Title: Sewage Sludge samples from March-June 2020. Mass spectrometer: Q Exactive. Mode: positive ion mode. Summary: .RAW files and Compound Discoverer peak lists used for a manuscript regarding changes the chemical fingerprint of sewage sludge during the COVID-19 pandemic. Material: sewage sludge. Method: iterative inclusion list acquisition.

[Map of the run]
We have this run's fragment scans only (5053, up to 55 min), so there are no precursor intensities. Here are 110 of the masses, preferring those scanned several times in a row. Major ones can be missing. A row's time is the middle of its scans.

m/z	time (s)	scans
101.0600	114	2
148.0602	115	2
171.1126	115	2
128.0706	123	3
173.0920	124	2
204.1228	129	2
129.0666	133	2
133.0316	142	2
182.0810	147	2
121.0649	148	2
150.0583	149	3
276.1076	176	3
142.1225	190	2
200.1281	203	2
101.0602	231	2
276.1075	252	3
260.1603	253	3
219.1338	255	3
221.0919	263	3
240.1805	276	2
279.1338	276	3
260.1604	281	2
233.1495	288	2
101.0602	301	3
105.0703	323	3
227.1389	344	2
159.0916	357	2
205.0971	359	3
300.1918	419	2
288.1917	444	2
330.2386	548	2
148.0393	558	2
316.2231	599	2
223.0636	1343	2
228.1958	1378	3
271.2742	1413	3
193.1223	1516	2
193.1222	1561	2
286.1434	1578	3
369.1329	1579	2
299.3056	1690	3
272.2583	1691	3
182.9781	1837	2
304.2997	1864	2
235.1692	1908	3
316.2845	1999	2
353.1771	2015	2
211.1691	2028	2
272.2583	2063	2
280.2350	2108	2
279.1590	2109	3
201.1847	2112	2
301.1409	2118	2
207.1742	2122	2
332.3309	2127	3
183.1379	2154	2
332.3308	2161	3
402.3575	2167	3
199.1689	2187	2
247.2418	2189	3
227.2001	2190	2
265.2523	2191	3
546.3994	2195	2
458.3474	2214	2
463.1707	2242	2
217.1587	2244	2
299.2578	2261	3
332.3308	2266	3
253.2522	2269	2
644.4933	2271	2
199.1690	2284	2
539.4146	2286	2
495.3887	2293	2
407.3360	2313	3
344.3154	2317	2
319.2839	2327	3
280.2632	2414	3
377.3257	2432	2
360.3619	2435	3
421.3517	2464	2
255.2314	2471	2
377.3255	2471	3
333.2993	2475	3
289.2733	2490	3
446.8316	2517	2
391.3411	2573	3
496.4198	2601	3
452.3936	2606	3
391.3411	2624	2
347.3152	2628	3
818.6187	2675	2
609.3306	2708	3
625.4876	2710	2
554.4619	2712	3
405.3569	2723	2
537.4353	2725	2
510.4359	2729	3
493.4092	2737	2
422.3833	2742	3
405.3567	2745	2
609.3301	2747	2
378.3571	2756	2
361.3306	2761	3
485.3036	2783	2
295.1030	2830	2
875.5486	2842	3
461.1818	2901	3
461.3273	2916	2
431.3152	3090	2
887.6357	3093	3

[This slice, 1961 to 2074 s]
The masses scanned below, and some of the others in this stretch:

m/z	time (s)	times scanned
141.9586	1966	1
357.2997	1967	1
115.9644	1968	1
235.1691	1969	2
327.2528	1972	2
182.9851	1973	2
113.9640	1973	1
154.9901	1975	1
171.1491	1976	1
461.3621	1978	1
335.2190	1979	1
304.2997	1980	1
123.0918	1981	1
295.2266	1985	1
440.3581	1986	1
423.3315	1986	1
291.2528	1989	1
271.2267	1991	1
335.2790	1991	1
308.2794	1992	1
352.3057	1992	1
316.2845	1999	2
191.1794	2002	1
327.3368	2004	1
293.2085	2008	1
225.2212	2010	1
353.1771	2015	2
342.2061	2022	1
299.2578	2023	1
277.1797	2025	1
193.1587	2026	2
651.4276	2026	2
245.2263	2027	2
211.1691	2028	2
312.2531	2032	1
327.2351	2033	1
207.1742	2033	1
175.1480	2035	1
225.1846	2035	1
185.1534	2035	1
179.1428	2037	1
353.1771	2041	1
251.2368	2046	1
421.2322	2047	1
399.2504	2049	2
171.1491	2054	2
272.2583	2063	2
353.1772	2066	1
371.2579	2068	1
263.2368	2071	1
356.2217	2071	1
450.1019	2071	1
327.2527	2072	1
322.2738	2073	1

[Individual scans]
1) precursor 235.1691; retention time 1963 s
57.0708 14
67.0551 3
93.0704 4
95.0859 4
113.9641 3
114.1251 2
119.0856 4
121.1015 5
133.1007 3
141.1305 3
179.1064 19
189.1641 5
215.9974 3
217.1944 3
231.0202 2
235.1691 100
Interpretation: Ion C15H23O2+, likely [M+H]+ of C15H22O2; structure open. (p = 0.81).
Ranked candidates for C15H22O2 [M+H]+: 3,5-Ditert-butyl-4-hydroxybenzaldehyde, CC(C)(C)c1cc(C=O)cc(C(C)(C)C)c1O (21%) | CC(C)=C1C2CC3C1C(=O)OC3C2C(C)(C)C (11%) | 3,5-Di-tert-butylsalicylaldehyde, CC(C)(C)c1cc(C=O)c(O)c(C(C)(C)C)c1 (4%) | not listed (64%)

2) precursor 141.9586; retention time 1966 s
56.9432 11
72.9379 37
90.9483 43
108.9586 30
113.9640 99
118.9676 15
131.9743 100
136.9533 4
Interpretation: Reads as inorganic or metal-containing ion. (p = 0.80)

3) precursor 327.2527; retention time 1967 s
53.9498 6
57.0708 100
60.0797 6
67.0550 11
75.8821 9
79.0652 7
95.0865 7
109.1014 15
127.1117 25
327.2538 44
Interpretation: Ion formula probably C19H35O4+.

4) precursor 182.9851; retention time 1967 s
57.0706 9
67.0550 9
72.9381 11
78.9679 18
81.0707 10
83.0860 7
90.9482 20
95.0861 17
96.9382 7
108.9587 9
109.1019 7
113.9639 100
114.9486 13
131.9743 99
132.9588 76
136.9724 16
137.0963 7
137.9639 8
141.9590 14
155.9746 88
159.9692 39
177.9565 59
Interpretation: Reads as inorganic or metal-containing ion. (p = 0.80)

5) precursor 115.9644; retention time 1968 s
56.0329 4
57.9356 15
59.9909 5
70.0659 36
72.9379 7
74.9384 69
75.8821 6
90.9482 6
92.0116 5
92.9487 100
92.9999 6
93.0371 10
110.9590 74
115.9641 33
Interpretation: Reads as inorganic or metal-containing ion. (p = 0.80)

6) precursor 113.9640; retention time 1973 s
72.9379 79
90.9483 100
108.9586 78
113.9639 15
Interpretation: Likely iron adduct ion: FeC2H4NO+. (p = 0.97)

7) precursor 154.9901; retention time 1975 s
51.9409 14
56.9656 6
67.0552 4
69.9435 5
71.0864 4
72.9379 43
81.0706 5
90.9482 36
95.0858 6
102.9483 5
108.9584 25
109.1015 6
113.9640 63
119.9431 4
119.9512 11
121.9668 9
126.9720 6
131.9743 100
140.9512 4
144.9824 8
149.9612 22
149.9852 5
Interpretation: Reads as inorganic or metal-containing ion. (p = 0.80)

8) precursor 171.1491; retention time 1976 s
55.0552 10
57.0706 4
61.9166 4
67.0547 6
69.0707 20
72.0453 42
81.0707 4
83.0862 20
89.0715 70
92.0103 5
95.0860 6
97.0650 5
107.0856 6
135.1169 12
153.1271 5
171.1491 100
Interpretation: [M+H]+ of C9H18N2O; best candidate, uncertain: 3-Cyclohexyl-1,1-dimethylurea, CN(C)C(=O)NC1CCCCC1. (p = 0.60).
Ranked candidates for C9H18N2O [M+H]+: 3-Cyclohexyl-1,1-dimethylurea, CN(C)C(=O)NC1CCCCC1 (60%) | not listed (40%)

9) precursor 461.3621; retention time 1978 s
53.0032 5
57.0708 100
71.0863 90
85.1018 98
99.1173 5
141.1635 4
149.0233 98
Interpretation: [M+H]+ of C29H48O4; a weak lead is CC(C)CCCCCCCCOC(=O)c1ccccc1C(=O)OCCCCCCCC(C)C or something close to it. (p = 0.51). Class: Benzene and substituted derivatives.
Ranked candidates for C29H48O4 [M+H]+: CC(C)CCCCCCCCOC(=O)c1ccccc1C(=O)OCCCCCCCC(C)C (16%) | 1-O-decyl 2-O-undecyl benzene-1,2-dicarboxylate, CCCCCCCCCCCOC(=O)c1ccccc1C(=O)OCCCCCCCCCC (8%) | CC(C)CCCCCCCCCCOC(=O)c1ccccc1C(=O)OCCCCCC(C)C (5%) | 1-O-decyl 2-O-(9-methyldecyl) benzene-1,2-dicarboxylate, CCCCCCCCCCOC(=O)c1ccccc1C(=O)OCCCCCCCCC(C)C (4%) | 2-O-(8-methylnonyl) 1-O-undecyl benzene-1,2-dicarboxylate, CCCCCCCCCCCOC(=O)c1ccccc1C(=O)OCCCCCCCC(C)C (3%) | not listed (64%)

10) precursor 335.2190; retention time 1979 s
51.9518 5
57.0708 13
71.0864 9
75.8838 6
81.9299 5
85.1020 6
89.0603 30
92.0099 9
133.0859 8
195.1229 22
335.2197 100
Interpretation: Ion formula probably C18H32NaO4+. (p = 0.51)

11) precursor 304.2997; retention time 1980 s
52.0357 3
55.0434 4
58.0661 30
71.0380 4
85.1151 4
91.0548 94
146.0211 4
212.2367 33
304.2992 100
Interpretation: [M]+ of C21H38N; probably Benzododecinium, CCCCCCCCCCCC[N+](C)(C)Cc1ccccc1 or a near isomer. (p = 0.86) Class: Benzene and substituted derivatives. This scan alone may not settle the call.

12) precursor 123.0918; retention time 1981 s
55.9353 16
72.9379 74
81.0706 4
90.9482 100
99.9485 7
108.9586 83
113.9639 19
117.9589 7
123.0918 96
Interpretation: Reads as inorganic or metal-containing ion. This scan alone may not settle the call. (p = 0.78)

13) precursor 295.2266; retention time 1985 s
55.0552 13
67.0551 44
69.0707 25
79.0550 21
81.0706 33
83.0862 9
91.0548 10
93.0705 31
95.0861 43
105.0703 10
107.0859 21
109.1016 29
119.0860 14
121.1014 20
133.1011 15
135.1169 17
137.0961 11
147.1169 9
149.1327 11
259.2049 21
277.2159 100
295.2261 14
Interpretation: Ion formula C18H31O3+; adduct and structure open. (p = 1.00)

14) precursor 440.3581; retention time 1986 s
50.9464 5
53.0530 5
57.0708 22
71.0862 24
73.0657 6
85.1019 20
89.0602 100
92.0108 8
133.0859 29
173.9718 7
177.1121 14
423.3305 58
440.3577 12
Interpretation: [M+NH4]+ of C22H46O7; a weak lead is CCCCCCCCCCOCCOCCOCCOCCOCCOCCO or something close to it. (p = 0.62) Class: Organooxygen compounds.

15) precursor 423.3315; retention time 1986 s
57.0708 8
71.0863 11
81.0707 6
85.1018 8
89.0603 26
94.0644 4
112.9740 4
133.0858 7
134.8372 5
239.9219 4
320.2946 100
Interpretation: Appears at about the same time as scan 14, and the two masses fit one molecule, C22H46O7, as [M+NH4]+ there and [M+H]+ here. The ion is then C22H47O7+.

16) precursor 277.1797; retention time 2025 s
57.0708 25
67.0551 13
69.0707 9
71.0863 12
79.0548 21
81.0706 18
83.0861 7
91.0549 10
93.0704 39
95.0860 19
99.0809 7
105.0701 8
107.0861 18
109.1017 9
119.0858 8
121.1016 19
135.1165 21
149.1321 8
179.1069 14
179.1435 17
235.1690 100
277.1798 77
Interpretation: Ion formula C17H25O3+; adduct and structure open. (p = 1.00)

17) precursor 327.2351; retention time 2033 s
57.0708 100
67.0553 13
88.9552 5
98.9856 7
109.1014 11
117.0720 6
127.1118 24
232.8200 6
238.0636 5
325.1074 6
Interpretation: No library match. Formula: undetermined. Low-mass fragments fit 127.1118 C8H15O+, 109.1014 C8H13+.

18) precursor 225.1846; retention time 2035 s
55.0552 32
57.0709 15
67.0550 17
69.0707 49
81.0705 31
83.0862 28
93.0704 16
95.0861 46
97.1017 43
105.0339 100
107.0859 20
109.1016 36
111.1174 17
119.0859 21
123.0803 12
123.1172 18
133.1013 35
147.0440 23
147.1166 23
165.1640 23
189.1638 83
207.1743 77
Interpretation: Ion formula C14H25O2+; adduct and structure open. (p = 1.00)

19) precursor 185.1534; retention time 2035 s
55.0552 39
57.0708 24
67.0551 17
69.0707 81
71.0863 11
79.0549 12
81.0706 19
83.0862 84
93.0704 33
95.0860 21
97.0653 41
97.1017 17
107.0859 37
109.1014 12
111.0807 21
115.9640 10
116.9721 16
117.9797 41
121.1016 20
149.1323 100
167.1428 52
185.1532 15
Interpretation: [M+H]+ of C11H20O2; probably delta-Undecalactone, CCCCCCC1CCCC(=O)O1 or a near isomer. (p = 0.78).
Ranked candidates: delta-Undecalactone, CCCCCCC1CCCC(=O)O1 as [M+H]+ (31%) | 11-hydroxyundecanoic acid, O=C(O)CCCCCCCCCCO as [M+H-H2O]+ (6%) | CCCCCCC1(C)CCC(=O)O1 as [M+H]+ (4%) | not listed (59%)

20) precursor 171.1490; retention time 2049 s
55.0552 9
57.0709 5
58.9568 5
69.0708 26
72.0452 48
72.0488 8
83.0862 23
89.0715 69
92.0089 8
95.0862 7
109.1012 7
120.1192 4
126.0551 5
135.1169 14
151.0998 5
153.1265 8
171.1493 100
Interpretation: [M+H]+ of C9H18N2O; best candidate, uncertain: 3-Cyclohexyl-1,1-dimethylurea, CN(C)C(=O)NC1CCCCC1. (p = 0.59).
Ranked candidates for C9H18N2O [M+H]+: 3-Cyclohexyl-1,1-dimethylurea, CN(C)C(=O)NC1CCCCC1 (59%) | not listed (41%)

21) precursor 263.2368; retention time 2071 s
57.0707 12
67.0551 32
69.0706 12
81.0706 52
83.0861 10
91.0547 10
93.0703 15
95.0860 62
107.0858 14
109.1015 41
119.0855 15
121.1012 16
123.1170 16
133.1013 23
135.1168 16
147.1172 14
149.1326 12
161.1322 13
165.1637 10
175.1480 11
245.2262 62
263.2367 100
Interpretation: Ion formula C18H31O+; adduct and structure open. (p = 1.00) Class: Fatty Acyls.

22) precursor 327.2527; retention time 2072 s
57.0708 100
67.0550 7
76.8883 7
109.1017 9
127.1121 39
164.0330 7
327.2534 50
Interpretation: Ion formula probably C19H35O4+.

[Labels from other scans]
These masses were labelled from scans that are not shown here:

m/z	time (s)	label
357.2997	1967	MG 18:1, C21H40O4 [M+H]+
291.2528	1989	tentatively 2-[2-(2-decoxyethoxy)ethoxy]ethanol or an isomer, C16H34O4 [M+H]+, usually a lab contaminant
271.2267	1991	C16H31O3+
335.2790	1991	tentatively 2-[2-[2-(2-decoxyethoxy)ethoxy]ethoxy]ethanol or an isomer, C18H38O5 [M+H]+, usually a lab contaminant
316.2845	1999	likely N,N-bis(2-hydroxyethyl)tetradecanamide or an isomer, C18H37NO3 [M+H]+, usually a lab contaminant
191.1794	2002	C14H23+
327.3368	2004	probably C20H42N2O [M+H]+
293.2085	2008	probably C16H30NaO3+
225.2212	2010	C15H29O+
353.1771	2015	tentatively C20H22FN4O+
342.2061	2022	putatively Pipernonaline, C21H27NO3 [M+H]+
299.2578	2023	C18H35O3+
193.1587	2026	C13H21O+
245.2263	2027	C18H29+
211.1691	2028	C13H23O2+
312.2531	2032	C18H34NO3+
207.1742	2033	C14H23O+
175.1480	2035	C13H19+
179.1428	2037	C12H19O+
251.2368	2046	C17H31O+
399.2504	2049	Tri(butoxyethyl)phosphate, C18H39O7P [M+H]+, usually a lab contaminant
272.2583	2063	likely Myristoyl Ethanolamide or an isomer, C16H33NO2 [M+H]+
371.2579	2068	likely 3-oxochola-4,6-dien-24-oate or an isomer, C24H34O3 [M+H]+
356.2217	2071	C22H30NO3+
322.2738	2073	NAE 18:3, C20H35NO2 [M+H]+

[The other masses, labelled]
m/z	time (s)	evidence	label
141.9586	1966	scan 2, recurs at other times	probably an inorganic or metal-containing ion (perhaps background, or a peak's tail)
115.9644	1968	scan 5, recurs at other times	probably an inorganic or metal-containing ion (perhaps background, or a peak's tail)
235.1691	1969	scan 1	probably C15H22O2 [M+H]+
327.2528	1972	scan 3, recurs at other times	tentatively C19H35O4+ (perhaps background, or a peak's tail)
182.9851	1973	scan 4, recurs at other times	probably an inorganic or metal-containing ion (perhaps background, or a peak's tail)
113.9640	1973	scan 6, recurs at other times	probably an iron adduct ion (perhaps background, or a peak's tail)
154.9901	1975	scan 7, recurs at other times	probably an inorganic or metal-containing ion (perhaps background, or a peak's tail)
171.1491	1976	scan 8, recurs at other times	tentatively 3-Cyclohexyl-1,1-dimethylurea, C9H18N2O [M+H]+ (perhaps background, or a peak's tail)
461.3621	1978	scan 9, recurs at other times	tentatively CC(C)CCCCCCCCOC(=O)c1ccccc1C(=O)OCCCCCCCC(C)C or an isomer, C29H48O4 [M+H]+, usually a lab contaminant (perhaps background, or a peak's tail)
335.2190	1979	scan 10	tentatively C18H32NaO4+
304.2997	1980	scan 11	likely Benzododecinium or an isomer, C21H38N [M]+, usually a lab contaminant
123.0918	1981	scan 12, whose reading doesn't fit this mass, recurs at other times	unassigned (perhaps background, or a peak's tail)
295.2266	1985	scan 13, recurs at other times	C18H31O3+ (perhaps background, or a peak's tail)
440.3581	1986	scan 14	tentatively CCCCCCCCCCOCCOCCOCCOCCOCCOCCO or an isomer, C22H46O7 [M+NH4]+, usually a lab contaminant
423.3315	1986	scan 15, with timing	probably [M+H]+ of the molecule that gives 440.3581 (tentatively CCCCCCCCCCOCCOCCOCCOCCOCCOCCO or an isomer), usually a lab contaminant
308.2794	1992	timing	probably [M+NH4]+ of the molecule that gives 291.2528 (tentatively 2-[2-(2-decoxyethoxy)ethoxy]ethanol or an isomer), usually a lab contaminant
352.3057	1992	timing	probably [M+NH4]+ of the molecule that gives 335.2790 (C18H38O5), usually a lab contaminant
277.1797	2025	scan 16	C17H25O3+
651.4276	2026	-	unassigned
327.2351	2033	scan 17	unassigned
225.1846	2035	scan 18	C14H25O2+
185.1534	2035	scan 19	likely delta-Undecalactone or an isomer, C11H20O2 [M+H]+
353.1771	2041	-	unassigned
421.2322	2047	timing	probably [M+Na]+ of the molecule that gives 399.2504 (Tri(butoxyethyl)phosphate), usually a lab contaminant
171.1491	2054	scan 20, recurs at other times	tentatively 3-Cyclohexyl-1,1-dimethylurea, C9H18N2O [M+H]+ (perhaps background, or a peak's tail)
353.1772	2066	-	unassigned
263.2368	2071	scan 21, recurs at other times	C18H31O+ (perhaps background, or a peak's tail)
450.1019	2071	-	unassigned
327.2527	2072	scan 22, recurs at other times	tentatively C19H35O4+ (perhaps background, or a peak's tail)

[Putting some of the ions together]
- At 1986 s, 2 masses probably come from one molecule, tentatively CCCCCCCCCCOCCOCCOCCOCCOCCOCCO or an isomer (C22H46O7), usually a lab contaminant: 440.3581 [M+NH4]+ and 423.3315 [M+H]+.
- At 1989 s, 2 masses probably come from one molecule, tentatively 2-[2-(2-decoxyethoxy)ethoxy]ethanol or an isomer (C16H34O4), usually a lab contaminant: 291.2528 [M+H]+ and 308.2794 [M+NH4]+.
- At 1991 s, 2 masses probably come from one molecule, tentatively 2-[2-[2-(2-decoxyethoxy)ethoxy]ethoxy]ethanol or an isomer (C18H38O5), usually a lab contaminant: 335.2790 [M+H]+ and 352.3057 [M+NH4]+.
- At 2049 s, 2 masses probably come from one molecule, Tri(butoxyethyl)phosphate (C18H39O7P), usually a lab contaminant: 399.2504 [M+H]+ and 421.2322 [M+Na]+.